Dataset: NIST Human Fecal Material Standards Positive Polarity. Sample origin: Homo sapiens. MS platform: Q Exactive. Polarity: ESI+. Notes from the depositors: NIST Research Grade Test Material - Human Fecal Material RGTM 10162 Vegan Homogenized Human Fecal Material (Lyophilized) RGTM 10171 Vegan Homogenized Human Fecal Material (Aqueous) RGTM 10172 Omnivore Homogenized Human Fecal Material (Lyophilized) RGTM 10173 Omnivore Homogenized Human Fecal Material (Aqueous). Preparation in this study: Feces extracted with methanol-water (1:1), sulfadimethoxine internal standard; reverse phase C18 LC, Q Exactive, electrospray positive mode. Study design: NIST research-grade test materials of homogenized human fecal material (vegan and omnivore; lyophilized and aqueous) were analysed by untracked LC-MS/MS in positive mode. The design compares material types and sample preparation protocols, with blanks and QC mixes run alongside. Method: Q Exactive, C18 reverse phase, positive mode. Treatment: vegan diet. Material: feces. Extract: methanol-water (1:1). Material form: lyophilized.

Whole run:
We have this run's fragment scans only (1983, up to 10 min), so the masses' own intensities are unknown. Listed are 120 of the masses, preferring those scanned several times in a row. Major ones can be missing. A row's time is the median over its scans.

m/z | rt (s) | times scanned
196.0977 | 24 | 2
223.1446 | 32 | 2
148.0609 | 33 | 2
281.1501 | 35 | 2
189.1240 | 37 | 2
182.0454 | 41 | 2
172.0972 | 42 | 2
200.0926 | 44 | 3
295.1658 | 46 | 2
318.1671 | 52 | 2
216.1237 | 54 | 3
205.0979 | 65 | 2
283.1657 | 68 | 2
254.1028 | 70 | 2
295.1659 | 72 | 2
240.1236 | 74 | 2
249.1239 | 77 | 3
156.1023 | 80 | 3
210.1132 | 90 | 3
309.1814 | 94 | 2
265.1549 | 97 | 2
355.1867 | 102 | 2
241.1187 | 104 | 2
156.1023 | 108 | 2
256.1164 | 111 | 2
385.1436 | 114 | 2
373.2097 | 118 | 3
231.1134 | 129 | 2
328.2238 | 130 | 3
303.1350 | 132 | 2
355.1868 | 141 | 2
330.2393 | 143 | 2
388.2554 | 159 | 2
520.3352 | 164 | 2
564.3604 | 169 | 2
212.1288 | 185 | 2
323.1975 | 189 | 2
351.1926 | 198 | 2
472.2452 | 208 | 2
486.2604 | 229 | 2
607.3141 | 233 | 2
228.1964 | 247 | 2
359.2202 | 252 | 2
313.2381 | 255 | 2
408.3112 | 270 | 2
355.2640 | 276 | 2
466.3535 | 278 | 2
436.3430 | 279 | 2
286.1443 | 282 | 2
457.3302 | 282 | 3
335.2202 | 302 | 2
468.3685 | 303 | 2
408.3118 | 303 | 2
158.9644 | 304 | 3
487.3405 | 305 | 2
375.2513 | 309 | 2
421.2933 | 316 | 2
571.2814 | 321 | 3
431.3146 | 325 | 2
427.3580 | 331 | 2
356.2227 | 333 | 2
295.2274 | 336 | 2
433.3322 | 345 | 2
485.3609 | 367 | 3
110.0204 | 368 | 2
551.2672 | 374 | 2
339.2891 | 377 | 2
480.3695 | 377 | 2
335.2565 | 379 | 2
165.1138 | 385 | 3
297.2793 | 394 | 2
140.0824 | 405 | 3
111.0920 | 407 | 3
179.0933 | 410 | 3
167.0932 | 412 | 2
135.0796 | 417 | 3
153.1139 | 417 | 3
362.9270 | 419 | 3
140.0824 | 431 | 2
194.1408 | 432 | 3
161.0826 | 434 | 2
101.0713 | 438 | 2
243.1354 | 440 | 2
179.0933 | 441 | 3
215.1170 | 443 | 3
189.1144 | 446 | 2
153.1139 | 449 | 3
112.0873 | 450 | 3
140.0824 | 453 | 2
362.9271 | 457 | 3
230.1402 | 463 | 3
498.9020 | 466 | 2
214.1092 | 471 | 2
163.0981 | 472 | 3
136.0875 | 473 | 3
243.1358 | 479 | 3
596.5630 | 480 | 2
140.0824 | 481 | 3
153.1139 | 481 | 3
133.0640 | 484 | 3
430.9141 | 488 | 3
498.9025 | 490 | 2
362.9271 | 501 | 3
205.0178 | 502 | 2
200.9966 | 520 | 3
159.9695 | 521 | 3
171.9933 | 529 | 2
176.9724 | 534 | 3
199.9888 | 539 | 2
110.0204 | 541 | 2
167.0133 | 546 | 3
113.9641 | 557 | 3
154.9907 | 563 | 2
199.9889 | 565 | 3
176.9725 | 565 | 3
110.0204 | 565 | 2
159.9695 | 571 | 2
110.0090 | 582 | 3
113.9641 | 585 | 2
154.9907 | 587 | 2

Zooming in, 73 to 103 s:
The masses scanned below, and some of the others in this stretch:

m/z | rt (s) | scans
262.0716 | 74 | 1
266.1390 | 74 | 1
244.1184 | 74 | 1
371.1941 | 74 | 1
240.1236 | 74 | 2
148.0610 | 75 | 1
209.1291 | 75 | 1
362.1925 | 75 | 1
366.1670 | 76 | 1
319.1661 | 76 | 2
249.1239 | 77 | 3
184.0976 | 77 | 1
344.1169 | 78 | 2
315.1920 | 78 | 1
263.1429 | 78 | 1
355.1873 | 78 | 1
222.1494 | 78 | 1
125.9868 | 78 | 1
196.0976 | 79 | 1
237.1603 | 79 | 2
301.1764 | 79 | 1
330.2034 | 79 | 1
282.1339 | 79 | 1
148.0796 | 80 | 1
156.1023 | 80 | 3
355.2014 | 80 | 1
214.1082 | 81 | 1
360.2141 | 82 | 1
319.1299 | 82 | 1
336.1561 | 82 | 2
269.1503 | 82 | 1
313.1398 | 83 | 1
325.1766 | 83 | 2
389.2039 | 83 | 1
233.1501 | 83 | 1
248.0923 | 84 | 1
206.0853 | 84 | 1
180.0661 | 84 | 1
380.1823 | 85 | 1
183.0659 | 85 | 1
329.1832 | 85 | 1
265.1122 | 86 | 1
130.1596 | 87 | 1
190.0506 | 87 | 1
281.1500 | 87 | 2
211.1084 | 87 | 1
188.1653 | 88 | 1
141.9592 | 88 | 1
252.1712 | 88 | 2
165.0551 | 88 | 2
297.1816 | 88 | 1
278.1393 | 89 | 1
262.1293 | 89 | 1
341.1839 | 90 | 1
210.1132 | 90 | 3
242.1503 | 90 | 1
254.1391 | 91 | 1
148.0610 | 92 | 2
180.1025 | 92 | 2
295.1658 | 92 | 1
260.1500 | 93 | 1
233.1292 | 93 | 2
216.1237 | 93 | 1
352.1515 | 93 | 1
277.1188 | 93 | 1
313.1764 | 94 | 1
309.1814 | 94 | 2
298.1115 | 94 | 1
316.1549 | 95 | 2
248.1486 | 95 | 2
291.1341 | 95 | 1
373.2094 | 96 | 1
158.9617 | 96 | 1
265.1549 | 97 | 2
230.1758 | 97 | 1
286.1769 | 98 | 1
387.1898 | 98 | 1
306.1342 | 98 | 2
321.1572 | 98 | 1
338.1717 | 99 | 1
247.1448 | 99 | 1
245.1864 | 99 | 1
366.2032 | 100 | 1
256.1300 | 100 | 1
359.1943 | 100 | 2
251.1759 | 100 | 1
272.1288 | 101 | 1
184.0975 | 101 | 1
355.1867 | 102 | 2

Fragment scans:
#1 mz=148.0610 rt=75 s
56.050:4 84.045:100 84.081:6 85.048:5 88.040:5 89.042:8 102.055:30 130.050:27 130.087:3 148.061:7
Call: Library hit: glutamic acid; C5H9NO4; [M+H]+; NC(CCC(=O)O)C(=O)O. (Organic acids and derivatives / Carboxylic acids and derivatives).
Peaks: 56.050 = C3H6N+ (loss of C2H4O4); 84.045 = C4H6NO+ (loss of CH2O2 + H2O); 102.055 = C4H8NO2+ (loss of CH2O2); 130.050 = C5H8NO3+ (loss of H2O); 148.061 = C5H10NO4+ (precursor)

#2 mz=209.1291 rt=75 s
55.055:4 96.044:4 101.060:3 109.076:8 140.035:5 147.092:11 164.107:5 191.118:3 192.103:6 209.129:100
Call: Composition C11H17N2O2+; not identified further. Confidence 0.92.
Peaks: 55.055 = C4H7+; 96.044 = C5H6NO+; 101.060 = C5H9O2+; 109.076 = C6H9N2+; 147.092 = C9H11N2+ (loss of C2H6O2); 164.107 = C10H14NO+ (loss of CH3NO); 191.118 = C11H15N2O+ (loss of H2O); 192.103 = C11H14NO2+ (loss of NH3); 209.129 = C11H17N2O2+ (precursor)

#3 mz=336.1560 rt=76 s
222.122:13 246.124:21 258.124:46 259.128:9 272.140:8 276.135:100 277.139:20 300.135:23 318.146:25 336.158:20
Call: Ion C16H22N3O5+, likely [M+H]+ of C16H21N3O5; structure open. Confidence 0.92.
Peaks: 246.124 = C13H16N3O2+ (loss of C3H6O3); 258.124 = C14H16N3O2+ (loss of C2H6O3); 272.140 = C15H18N3O2+ (loss of CH2O2 + H2O); 276.135 = C14H18N3O3+ (loss of C2H4O2); 300.135 = C16H18N3O3+ (loss of 2 H2O); 318.146 = C16H20N3O4+ (loss of H2O); 336.158 = C16H22N3O5+ (precursor)

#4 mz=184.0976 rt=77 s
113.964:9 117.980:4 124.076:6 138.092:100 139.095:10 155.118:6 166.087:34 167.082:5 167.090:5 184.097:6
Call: Composition C9H14NO3+; not identified further. Confidence 0.99.
Peaks: 124.076 = C7H10NO+ (loss of C2H4O2); 138.092 = C8H12NO+ (loss of CH2O2); 166.087 = C9H12NO2+ (loss of H2O); 184.097 = C9H14NO3+ (precursor)

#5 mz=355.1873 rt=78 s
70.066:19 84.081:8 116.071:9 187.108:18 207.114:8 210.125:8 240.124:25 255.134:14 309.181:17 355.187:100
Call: Ion C17H27N2O6+, likely [M+H]+ of C17H26N2O6; structure open. Confidence 0.81.
Peaks: 70.066 = C4H8N+; 84.081 = C5H10N+; 116.071 = C5H10NO2+; 187.108 = C8H15N2O3+; 207.114 = C11H15N2O2+; 210.125 = C12H18O3+•; 240.124 = C12H18NO4+; 255.134 = C12H19N2O4+; 309.181 = C16H25N2O4+ (loss of CH2O2); 355.187 = C17H27N2O6+ (precursor)

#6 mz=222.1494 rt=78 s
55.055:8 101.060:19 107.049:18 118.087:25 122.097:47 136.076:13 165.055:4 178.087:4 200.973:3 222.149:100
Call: Composition C13H20NO2+; not identified further. Confidence 0.97.
Peaks: 55.055 = C4H7+; 101.060 = C5H9O2+; 107.049 = C7H7O+; 118.087 = C5H12NO2+; 122.097 = C8H12N+; 136.076 = C8H10NO+ (loss of C5H10O); 178.087 = C10H12NO2+ (loss of C3H8); 222.149 = C13H20NO2+ (precursor)

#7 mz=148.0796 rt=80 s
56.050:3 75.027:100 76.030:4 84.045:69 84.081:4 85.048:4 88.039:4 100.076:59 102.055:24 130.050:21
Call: Ion C6H14NOS+, likely [M+H]+ of C6H13NOS; structure open. Confidence 0.96. Likely class: Carboximidic acids and derivatives.
Peaks: 75.027 = C3H7S+ (loss of C3H7NO); 84.045 = C4H6NO+; 84.081 = C5H10N+ (loss of CH4OS); 100.076 = C5H10NO+ (loss of CH4S)
Chance of each structure for C6H13NOS [M+H]+: N-(2-methylsulfanylethyl)propanamide, CCC(=O)NCCSC (in silico) 0.22; other 0.78

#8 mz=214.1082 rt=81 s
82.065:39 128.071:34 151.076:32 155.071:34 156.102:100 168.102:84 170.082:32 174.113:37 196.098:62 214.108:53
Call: Ion C10H16NO4+, likely [M+H]+ of C10H15NO4; structure open. Confidence 0.77.
Peaks: 82.065 = C5H8N+; 128.071 = C6H10NO2+ (loss of C4H6O2); 151.076 = C9H11O2+ (loss of CH5NO2); 155.071 = C8H11O3+ (loss of C2H5NO); 156.102 = C8H14NO2+ (loss of C2H2O2); 168.102 = C9H14NO2+ (loss of CH2O2); 170.082 = C8H12NO3+ (loss of C2H4O); 196.098 = C10H14NO3+ (loss of H2O); 214.108 = C10H16NO4+ (precursor)

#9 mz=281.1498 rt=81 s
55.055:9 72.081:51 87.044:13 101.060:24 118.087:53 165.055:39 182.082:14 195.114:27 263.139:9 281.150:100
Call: Ion C14H21N2O4+, likely [M+H]+ of C14H20N2O4; structure open. Confidence 0.98. Likely class: Carboxylic acids and derivatives.
Peaks: 55.055 = C4H7+; 72.081 = C4H10N+; 87.044 = C4H7O2+; 101.060 = C5H9O2+; 118.087 = C5H12NO2+; 165.055 = C9H9O3+; 182.082 = C9H12NO3+ (loss of C5H9NO); 195.114 = C10H15N2O2+ (loss of C4H6O2); 263.139 = C14H19N2O3+ (loss of H2O); 281.150 = C14H21N2O4+ (precursor)
Chance of each structure for C14H20N2O4 [M+H]+: Val-Tyr, CC(C)C(N)C(=O)NC(Cc1ccc(O)cc1)C(=O)O 0.10; other 0.90

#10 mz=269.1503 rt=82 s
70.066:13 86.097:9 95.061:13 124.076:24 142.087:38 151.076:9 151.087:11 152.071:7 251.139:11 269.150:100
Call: Composition C13H21N2O4+; not identified further. Confidence 0.91.
Peaks: 70.066 = C4H8N+; 86.097 = C5H12N+; 95.061 = C5H7N2+; 124.076 = C7H10NO+; 142.087 = C7H12NO2+; 151.076 = C9H11O2+; 151.087 = C8H11N2O+; 152.071 = C8H10NO2+; 251.139 = C13H19N2O3+ (loss of H2O); 269.150 = C13H21N2O4+ (precursor)
Chance of each structure for C13H20N2O4 [M+H]+: Cc1ncc(CO)c(CNC(C(=O)O)C(C)C)c1O 0.11; other 0.89

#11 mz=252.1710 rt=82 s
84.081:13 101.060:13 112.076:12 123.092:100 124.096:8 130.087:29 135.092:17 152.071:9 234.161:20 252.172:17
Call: Composition C13H22N3O2+; not identified further. Confidence 0.90.
Peaks: 84.081 = C5H10N+; 101.060 = C5H9O2+; 112.076 = C6H10NO+; 123.092 = C7H11N2+; 130.087 = C6H12NO2+; 135.092 = C8H11N2+; 152.071 = C8H10NO2+; 234.161 = C13H20N3O+ (loss of H2O); 252.172 = C13H22N3O2+ (precursor)

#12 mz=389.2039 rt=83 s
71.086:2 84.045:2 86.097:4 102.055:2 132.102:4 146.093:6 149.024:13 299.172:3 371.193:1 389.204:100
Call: Ion C16H29N4O7+, likely [M+H]+ of C16H28N4O7; structure open. Confidence 0.94.
Peaks: 71.086 = C5H11+; 84.045 = C4H6NO+; 86.097 = C5H12N+; 102.055 = C4H8NO2+; 132.102 = C6H14NO2+; 146.093 = C5H12N3O2+; 149.024 = C8H5O3+; 299.172 = C13H23N4O4+ (loss of C3H6O3); 371.193 = C16H27N4O6+ (loss of H2O); 389.204 = C16H29N4O7+ (precursor)

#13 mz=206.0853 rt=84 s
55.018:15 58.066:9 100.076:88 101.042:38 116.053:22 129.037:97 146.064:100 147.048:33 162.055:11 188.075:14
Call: Ion C8H16NO3S+, likely [M+H]+ of C8H15NO3S; structure open. Confidence 0.91. Likely class: Carboxylic acids and derivatives.
Peaks: 55.018 = C3H3O+; 58.066 = C3H8N+; 100.076 = C5H10NO+; 101.042 = C5H9S+; 116.053 = C5H10NS+ (loss of C3H6O3); 129.037 = C6H9OS+ (loss of C2H7NO2); 146.064 = C6H12NOS+ (loss of C2H4O2); 147.048 = C6H11O2S+ (loss of C2H5NO); 188.075 = C8H14NO2S+ (loss of H2O)
Chance of each structure for C8H15NO3S [M+H]+: 3-[(2R)-2-acetamidopropyl]sulfanylpropanoic acid, CC(=O)NC(C)CSCCC(=O)O 0.12; 3-(3-acetamidopropylsulfanyl)propanoic acid, CC(=O)NCCCSCCC(=O)O 0.08; other 0.80

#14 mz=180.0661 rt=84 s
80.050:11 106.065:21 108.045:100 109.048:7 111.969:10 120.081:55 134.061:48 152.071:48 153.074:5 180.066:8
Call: Composition C9H10NO3+; not identified further. Confidence 0.99.
Peaks: 80.050 = C5H6N+; 106.065 = C7H8N+ (loss of C2H2O3); 108.045 = C6H6NO+ (loss of C3H4O2); 134.061 = C8H8NO+ (loss of CH2O2); 152.071 = C8H10NO2+ (loss of CO); 180.066 = C9H10NO3+ (precursor)
Chance of each structure: 2-[2-formyl-5-(hydroxymethyl)pyrrol-1-yl]propanoic acid, CC(C(=O)O)n1c(C=O)ccc1CO as [M+H-H2O]+ (in silico) 0.12; CC1C(=O)OCc2ccc(C=O)n21 as [M+H]+ 0.08; other 0.80

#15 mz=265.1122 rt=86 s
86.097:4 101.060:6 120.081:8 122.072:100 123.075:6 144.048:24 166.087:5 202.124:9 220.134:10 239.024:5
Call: Composition C12H17N4OS+; not identified further. Confidence 1.00. Likely class: Diazines.
Peaks: 86.097 = C5H12N+; 120.081 = C8H10N+; 122.072 = C6H8N3+; 144.048 = C6H10NOS+

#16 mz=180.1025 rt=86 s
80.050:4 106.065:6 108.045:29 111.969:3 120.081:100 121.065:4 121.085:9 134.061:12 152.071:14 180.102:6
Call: Ion C10H14NO2+, likely [M+H]+ of C10H13NO2; structure open. Confidence 0.95.
Peaks: 106.065 = C7H8N+ (loss of C3H6O2); 108.045 = C6H6NO+ (loss of C4H8O); 120.081 = C8H10N+ (loss of C2H4O2); 121.065 = C8H9O+ (loss of C2H5NO); 134.061 = C8H8NO+ (loss of C2H6O); 152.071 = C8H10NO2+ (loss of C2H4); 180.102 = C10H14NO2+ (precursor)

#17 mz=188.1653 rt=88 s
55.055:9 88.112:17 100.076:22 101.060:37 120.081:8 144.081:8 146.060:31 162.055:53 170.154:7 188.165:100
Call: Ion C10H22NO2+, likely [M+H]+ of C10H21NO2; structure open.

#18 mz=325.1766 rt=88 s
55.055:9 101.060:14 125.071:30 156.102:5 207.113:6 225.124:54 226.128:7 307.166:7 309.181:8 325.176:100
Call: Best ion formula, uncertain: C16H25N2O5+. A better scan would help confirm this. Confidence 0.76.
Peaks: 55.055 = C4H7+; 101.060 = C5H9O2+; 125.071 = C6H9N2O+; 156.102 = C8H14NO2+; 207.113 = C11H15N2O2+; 225.124 = C11H17N2O3+; 307.166 = C16H23N2O4+ (loss of H2O); 325.176 = C16H25N2O5+ (precursor)

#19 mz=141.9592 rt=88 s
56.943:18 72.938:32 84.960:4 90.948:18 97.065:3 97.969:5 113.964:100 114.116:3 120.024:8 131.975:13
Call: Likely inorganic or metal-containing ion. Confidence 0.80.

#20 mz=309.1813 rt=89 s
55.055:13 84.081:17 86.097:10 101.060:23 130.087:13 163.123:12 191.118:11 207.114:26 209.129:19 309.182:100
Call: Composition C16H25N2O4+; not identified further. Confidence 0.96.
Peaks: 55.055 = C4H7+; 84.081 = C5H10N+; 86.097 = C5H12N+; 101.060 = C5H9O2+; 130.087 = C6H12NO2+; 163.123 = C10H15N2+; 191.118 = C11H15N2O+; 207.114 = C11H15N2O2+; 209.129 = C11H17N2O2+; 309.182 = C16H25N2O4+ (precursor)

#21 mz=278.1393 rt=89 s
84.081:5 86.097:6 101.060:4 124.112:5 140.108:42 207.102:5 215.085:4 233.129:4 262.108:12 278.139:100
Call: Ion C15H20NO4+, likely [M+H]+ of C15H19NO4; structure open. Confidence 0.87. Likely class: Benzene and substituted derivatives.
Peaks: 84.081 = C5H10N+; 86.097 = C5H12N+; 101.060 = C5H9O2+; 124.112 = C8H14N+; 140.108 = C8H14NO+; 207.102 = C12H15O3+ (loss of C3H5NO); 262.108 = C14H16NO4+ (loss of CH4); 278.139 = C15H20NO4+ (precursor)

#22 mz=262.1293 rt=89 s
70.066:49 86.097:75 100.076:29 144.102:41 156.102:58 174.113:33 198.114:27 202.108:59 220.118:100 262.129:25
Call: Ion C11H20NO6+, likely [M+H]+ of C11H19NO6; structure open. Confidence 0.96. Likely class: Carboxylic acids and derivatives.
Peaks: 70.066 = C4H8N+; 86.097 = C5H12N+; 100.076 = C5H10NO+; 144.102 = C7H14NO2+; 156.102 = C8H14NO2+; 174.113 = C8H16NO3+ (loss of C3H4O3); 198.114 = C10H16NO3+ (loss of CH2O2 + H2O); 202.108 = C9H16NO4+ (loss of C2H4O2); 220.118 = C9H18NO5+ (loss of C2H2O); 262.129 = C11H20NO6+ (precursor)
Chance of each structure for C11H19NO6 [M+H]+: CC(=O)OC(C)C(NC(C(=O)O)C(C)C)C(=O)O 0.19; other 0.81

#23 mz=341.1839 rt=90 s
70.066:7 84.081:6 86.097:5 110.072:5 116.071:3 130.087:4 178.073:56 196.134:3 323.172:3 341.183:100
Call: Low-mass fragments fit 130.087 C6H12NO2+, 116.071 C5H10NO2+, 110.072 C5H8N3+, 86.097 C5H12N+, 84.081 C5H10N+, 70.066 C4H8N+. Tentative formulas, best first: C16H21N8O+, score 0.10. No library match.

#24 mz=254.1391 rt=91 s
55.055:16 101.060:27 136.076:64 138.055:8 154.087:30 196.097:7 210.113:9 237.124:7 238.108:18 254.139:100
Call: Composition C13H20NO4+; not identified further. Confidence 0.93.
Peaks: 55.055 = C4H7+; 101.060 = C5H9O2+; 136.076 = C8H10NO+; 138.055 = C7H8NO2+; 154.087 = C8H12NO2+; 196.097 = C10H14NO3+ (loss of C3H6O); 210.113 = C11H16NO3+ (loss of C2H4O); 238.108 = C12H16NO4+ (loss of CH4); 254.139 = C13H20NO4+ (precursor)

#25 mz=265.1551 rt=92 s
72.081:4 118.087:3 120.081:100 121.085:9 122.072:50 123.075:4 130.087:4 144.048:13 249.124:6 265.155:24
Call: [M+H]+ of C14H20N2O3; probably Phenylalanylvaline, CC(C)C(NC(=O)C(N)Cc1ccccc1)C(=O)O or a near isomer. Confidence 0.87. Likely class: Carboxylic acids and derivatives.
Peaks: 120.081 = C8H10N+; 130.087 = C6H12NO2+; 249.124 = C13H17N2O3+ (loss of CH4); 265.155 = C14H21N2O3+ (precursor)

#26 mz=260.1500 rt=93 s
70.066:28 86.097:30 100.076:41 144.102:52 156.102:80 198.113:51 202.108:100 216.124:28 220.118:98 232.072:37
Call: Ion C12H22NO5+, likely [M+H]+ of C12H21NO5; structure open. Confidence 0.75.
Peaks: 70.066 = C4H8N+; 86.097 = C5H12N+; 100.076 = C5H10NO+; 144.102 = C7H14NO2+; 156.102 = C8H14NO2+; 198.113 = C10H16NO3+ (loss of C2H6O2); 202.108 = C9H16NO4+ (loss of C3H6O); 216.124 = C10H18NO4+ (loss of C2H4O); 220.118 = C9H18NO5+ (loss of C3H4)

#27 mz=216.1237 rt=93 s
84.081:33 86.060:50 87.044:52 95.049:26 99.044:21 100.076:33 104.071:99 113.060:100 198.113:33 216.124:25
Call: Composition C10H18NO4+; not identified further. Confidence 1.00.
Peaks: 84.081 = C5H10N+; 86.060 = C4H8NO+; 87.044 = C4H7O2+; 95.049 = C6H7O+; 99.044 = C5H7O2+; 100.076 = C5H10NO+; 104.071 = C4H10NO2+; 113.060 = C6H9O2+; 198.113 = C10H16NO3+ (loss of H2O); 216.124 = C10H18NO4+ (precursor)

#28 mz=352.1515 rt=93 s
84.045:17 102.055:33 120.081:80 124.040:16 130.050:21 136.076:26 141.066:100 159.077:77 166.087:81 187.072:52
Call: [M+H]+ of C16H21N3O6; a weak lead is Gly-Glu-Phe, NCC(=O)NC(CCC(=O)O)C(=O)NC(Cc1ccccc1)C(=O)O or something close to it. Confidence 0.65. Likely class: Carboxylic acids and derivatives.
Peaks: 84.045 = C4H6NO+; 102.055 = C4H8NO2+; 120.081 = C8H10N+; 124.040 = C6H6NO2+; 130.050 = C5H8NO3+; 136.076 = C8H10NO+; 141.066 = C6H9N2O2+; 159.077 = C6H11N2O3+; 166.087 = C9H12NO2+; 187.072 = C7H11N2O4+

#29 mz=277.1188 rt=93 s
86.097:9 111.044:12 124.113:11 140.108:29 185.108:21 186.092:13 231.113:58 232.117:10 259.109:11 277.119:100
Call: Ion C14H17N2O4+, likely [M+H]+ of C14H16N2O4; structure open. Confidence 0.74.
Peaks: 86.097 = C5H12N+; 111.044 = C6H7O2+; 124.113 = C8H14N+; 140.108 = C8H14NO+; 185.108 = C12H13N2+ (loss of C2H4O4); 186.092 = C12H12NO+ (loss of C2H5NO3); 231.113 = C13H15N2O2+ (loss of CH2O2); 259.109 = C14H15N2O3+ (loss of H2O); 277.119 = C14H17N2O4+ (precursor)

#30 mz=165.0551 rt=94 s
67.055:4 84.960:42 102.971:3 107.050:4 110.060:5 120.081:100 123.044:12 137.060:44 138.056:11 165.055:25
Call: Precursor loses CO to 137.060, C2H2O to 123.044. Low-mass fragments fit 137.060 C8H9O2+, 123.044 C7H7O2+. Formula: undetermined. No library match.

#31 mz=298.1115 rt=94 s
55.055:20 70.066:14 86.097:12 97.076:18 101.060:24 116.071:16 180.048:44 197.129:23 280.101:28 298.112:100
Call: Best ion formula, uncertain: C14H20NO4S+. A better scan would help confirm this. Confidence 0.74.
Peaks: 55.055 = C4H7+; 70.066 = C4H8N+; 86.097 = C5H12N+; 101.060 = C5H9O2+; 116.071 = C5H10NO2+; 180.048 = C9H10NOS+; 280.101 = C14H18NO3S+ (loss of H2O); 298.112 = C14H20NO4S+ (precursor)

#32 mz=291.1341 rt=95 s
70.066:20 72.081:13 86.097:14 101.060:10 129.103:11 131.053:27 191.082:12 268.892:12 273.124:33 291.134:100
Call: Best ion formula, uncertain: C15H19N2O4+. A better scan would help confirm this. Confidence 0.90.
Peaks: 70.066 = C4H8N+; 72.081 = C4H10N+; 86.097 = C5H12N+; 101.060 = C5H9O2+; 129.103 = C6H13N2O+; 191.082 = C10H11N2O2+; 273.124 = C15H17N2O3+ (loss of H2O); 291.134 = C15H19N2O4+ (precursor)

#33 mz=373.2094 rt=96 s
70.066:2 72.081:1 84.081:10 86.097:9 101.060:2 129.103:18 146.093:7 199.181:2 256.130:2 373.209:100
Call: Tentative formulas, best first: C16H29N4O6+, score 0.74. Top candidate: [M+H]+ of C16H28N4O6. Assuming C16H29N4O6+: assigned ions: 256.130 C11H18N3O4+, 199.181 C11H23N2O+, 146.093 C5H12N3O2+, 129.103 C6H13N2O+, 101.060 C5H9O2+, 86.097 C5H12N+, 84.081 C5H10N+, 72.081 C4H10N+, 70.066 C4H8N+. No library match.

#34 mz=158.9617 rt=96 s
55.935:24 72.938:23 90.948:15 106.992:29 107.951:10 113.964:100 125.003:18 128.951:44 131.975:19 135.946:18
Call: Likely salt cluster ion. Confidence 0.80.

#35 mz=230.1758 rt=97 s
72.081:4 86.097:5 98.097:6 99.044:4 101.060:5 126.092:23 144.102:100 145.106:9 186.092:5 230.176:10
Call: Ion C12H24NO3+, likely [M+H]+ of C12H23NO3; structure open. Confidence 0.74.
Peaks: 72.081 = C4H10N+; 86.097 = C5H12N+; 98.097 = C6H12N+; 101.060 = C5H9O2+; 126.092 = C7H12NO+; 144.102 = C7H14NO2+ (loss of C5H10O); 230.176 = C12H24NO3+ (precursor)

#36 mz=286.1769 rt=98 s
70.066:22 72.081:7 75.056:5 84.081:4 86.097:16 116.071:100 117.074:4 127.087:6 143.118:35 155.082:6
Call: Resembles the [M+H]+ spectrum of Valylproline (CC(C)C(N)C(=O)N1CCCC1C(=O)O, m/z 215.1390); the precursor differs by +C3H5NO. Likely C13H23N3O4, observed as [M+H]+. The link is tentative.
Peaks: 70.066 = C4H8N+; 72.081 = C4H10N+; 84.081 = C5H10N+; 86.097 = C5H12N+; 116.071 = C5H10NO2+; 127.087 = C6H11N2O+; 143.118 = C7H15N2O+; 155.082 = C7H11N2O2+

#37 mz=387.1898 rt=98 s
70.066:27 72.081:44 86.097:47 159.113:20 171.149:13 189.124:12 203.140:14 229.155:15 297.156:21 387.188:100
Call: Low-mass fragments fit 171.149 C9H19N2O+, 159.113 C7H15N2O2+, 86.097 C5H12N+, 72.081 C4H10N+, 70.066 C4H8N+. Possible markers: 86.097 (leucine or isoleucine immonium), 70.066 (proline immonium). Tentative formulas, best first: C19H28N2NaO5+, score 0.30. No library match.

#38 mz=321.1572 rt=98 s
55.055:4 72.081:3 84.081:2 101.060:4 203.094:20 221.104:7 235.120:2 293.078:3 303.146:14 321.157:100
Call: Precursor loses H2O to 303.146. Tentative formulas, best first: C15H21N4O4+, score 0.61. Top candidate: [M+H]+ of C15H20N4O4. Assuming C15H21N4O4+: assigned product ions: 303.146 C15H19N4O3+, 235.120 C11H15N4O2+, 221.104 C10H13N4O2+, 203.094 C10H11N4O+, 101.060 C5H9O2+, 84.081 C5H10N+, 72.081 C4H10N+, 55.055 C4H7+. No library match.

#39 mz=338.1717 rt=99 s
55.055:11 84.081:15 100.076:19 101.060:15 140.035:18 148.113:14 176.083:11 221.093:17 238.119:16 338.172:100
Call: Best ion formula, uncertain: C16H24N3O5+. Confidence 0.53.
Peaks: 55.055 = C4H7+; 84.081 = C5H10N+; 100.076 = C5H10NO+; 101.060 = C5H9O2+; 140.035 = C6H6NO3+; 148.113 = C10H14N+; 176.083 = C9H10N3O+; 221.093 = C11H13N2O3+; 238.119 = C11H16N3O3+; 338.172 = C16H24N3O5+ (precursor)

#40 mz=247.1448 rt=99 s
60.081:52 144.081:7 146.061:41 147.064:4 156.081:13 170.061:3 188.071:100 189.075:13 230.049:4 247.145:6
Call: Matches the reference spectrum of Hypaphorine. Formula C14H18N2O2, ion [M+H]+, structure c1(CC(C(=O)[O-])[N+](C)(C)C)c[nH]c2ccccc12. Class: Organic acids and derivatives / Carboxylic acids and derivatives.
Peaks: 60.081 = C3H10N+ protonated trimethylamine; 144.081 = C10H10N+; 146.061 = C9H8NO+; 156.081 = C11H10N+ (loss of C3H9NO2); 170.061 = C11H8NO+; 188.071 = C11H10NO2+ (loss of C3H9N); 247.145 = C14H19N2O2+ (precursor)

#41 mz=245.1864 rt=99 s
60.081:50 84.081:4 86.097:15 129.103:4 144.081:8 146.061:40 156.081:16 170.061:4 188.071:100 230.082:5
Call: Composition C12H25N2O3+; not identified further. A better scan would help confirm this. Some main peaks are unassigned, so the spectrum may be mixed.

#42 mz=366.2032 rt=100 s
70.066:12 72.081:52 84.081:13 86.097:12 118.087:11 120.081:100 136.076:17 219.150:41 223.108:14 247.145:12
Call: Ion C18H28N3O5+, likely [M+H]+ of C18H27N3O5; structure open. Confidence 0.97. Likely class: Polypeptides.
Peaks: 70.066 = C4H8N+; 72.081 = C4H10N+; 84.081 = C5H10N+; 86.097 = C5H12N+; 118.087 = C5H12NO2+; 120.081 = C8H10N+; 136.076 = C8H10NO+; 219.150 = C13H19N2O+; 223.108 = C11H15N2O3+; 247.145 = C14H19N2O2+

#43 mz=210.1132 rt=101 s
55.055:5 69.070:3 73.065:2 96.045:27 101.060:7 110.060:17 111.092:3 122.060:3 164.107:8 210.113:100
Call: Composition C11H16NO3+; not identified further. Confidence 0.93.
Peaks: 55.055 = C4H7+; 69.070 = C5H9+; 73.065 = C4H9O+; 96.045 = C5H6NO+; 101.060 = C5H9O2+; 110.060 = C6H8NO+; 122.060 = C7H8NO+ (loss of C4H8O2); 164.107 = C10H14NO+ (loss of CH2O2); 210.113 = C11H16NO3+ (precursor)

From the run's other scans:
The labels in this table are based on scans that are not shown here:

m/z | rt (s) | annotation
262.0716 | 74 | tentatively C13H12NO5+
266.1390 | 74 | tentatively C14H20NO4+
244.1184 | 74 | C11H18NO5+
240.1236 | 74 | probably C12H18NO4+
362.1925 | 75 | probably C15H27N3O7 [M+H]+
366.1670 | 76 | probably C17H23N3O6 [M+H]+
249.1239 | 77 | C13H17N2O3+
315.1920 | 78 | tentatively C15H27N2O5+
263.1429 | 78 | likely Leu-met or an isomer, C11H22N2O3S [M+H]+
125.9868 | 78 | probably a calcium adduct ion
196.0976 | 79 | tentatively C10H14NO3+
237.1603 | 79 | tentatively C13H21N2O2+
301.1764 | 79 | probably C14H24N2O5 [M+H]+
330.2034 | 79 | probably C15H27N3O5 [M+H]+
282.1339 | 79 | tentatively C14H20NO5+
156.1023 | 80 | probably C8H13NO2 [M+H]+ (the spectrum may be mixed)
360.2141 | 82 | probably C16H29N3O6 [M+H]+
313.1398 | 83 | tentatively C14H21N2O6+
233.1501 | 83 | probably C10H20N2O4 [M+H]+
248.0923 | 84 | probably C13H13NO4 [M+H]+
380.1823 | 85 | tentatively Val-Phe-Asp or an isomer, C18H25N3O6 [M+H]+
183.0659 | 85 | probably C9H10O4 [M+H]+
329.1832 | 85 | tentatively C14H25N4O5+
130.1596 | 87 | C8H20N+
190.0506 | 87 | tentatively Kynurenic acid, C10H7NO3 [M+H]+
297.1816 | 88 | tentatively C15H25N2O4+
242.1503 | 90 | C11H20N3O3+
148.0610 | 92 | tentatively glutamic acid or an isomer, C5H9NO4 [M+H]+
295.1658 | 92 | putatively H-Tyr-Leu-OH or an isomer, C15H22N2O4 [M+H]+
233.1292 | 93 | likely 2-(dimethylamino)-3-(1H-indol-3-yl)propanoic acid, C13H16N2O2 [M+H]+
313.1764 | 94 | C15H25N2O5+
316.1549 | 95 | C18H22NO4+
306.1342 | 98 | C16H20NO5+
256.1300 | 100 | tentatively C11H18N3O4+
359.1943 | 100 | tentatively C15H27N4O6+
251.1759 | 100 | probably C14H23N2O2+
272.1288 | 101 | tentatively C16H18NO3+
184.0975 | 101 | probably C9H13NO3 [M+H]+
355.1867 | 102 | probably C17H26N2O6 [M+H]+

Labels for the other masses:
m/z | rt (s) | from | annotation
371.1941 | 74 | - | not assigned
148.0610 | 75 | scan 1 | putatively glutamic acid, C5H9NO4 [M+H]+
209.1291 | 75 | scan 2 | C11H17N2O2+
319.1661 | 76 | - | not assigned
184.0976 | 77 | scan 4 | C9H14NO3+
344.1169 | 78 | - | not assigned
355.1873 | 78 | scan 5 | probably C17H26N2O6 [M+H]+
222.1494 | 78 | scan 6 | C13H20NO2+
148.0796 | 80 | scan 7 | probably C6H13NOS [M+H]+
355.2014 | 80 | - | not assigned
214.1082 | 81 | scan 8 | probably C10H15NO4 [M+H]+
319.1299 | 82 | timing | probably [M+H-NH3]+ of the molecule that gives 336.1561 (C16H21N3O5)
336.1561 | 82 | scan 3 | probably C16H21N3O5 [M+H]+
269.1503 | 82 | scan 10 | C13H21N2O4+
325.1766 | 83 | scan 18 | tentatively C16H25N2O5+
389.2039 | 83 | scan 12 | probably C16H28N4O7 [M+H]+
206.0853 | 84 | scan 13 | probably C8H15NO3S [M+H]+
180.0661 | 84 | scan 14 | C9H10NO3+
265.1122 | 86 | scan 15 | C12H17N4OS+
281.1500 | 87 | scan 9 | probably C14H20N2O4 [M+H]+
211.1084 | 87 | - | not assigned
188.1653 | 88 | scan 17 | probably C10H21NO2 [M+H]+
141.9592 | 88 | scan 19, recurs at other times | probably an inorganic or metal-containing ion (perhaps background, or a peak's tail)
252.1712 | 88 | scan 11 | C13H22N3O2+
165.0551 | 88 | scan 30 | not assigned
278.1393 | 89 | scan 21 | probably C15H19NO4 [M+H]+
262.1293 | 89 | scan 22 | probably C11H19NO6 [M+H]+
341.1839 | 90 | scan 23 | not assigned
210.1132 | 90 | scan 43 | C11H16NO3+
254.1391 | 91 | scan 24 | C13H20NO4+
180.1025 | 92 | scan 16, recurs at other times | probably C10H13NO2 [M+H]+ (perhaps background, or a peak's tail)
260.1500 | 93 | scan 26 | probably C12H21NO5 [M+H]+
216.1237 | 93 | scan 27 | C10H18NO4+
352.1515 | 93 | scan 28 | tentatively Gly-Glu-Phe or an isomer, C16H21N3O6 [M+H]+
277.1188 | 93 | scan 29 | probably C14H16N2O4 [M+H]+
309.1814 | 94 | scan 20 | C16H25N2O4+
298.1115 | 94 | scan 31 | tentatively C14H20NO4S+
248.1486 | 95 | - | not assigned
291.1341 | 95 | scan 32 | tentatively C15H19N2O4+
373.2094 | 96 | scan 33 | not assigned
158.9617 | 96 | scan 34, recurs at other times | probably a salt cluster ion (perhaps background, or a peak's tail)
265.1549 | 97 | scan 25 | likely Phenylalanylvaline or an isomer, C14H20N2O3 [M+H]+
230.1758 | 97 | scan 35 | probably C12H23NO3 [M+H]+
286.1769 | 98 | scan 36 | probably C13H23N3O4 [M+H]+
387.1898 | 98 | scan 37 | not assigned
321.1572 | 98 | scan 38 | not assigned
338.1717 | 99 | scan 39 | tentatively C16H24N3O5+
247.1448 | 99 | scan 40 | putatively Hypaphorine, C14H18N2O2 [M+H]+
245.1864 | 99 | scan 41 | probably C12H25N2O3+ (the spectrum may be mixed)
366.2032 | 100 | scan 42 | probably C18H27N3O5 [M+H]+

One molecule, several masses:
- At 82 s, 2 masses probably come from one molecule, C16H21N3O5: 336.1561 [M+H]+ and 319.1299 [M+H-NH3]+.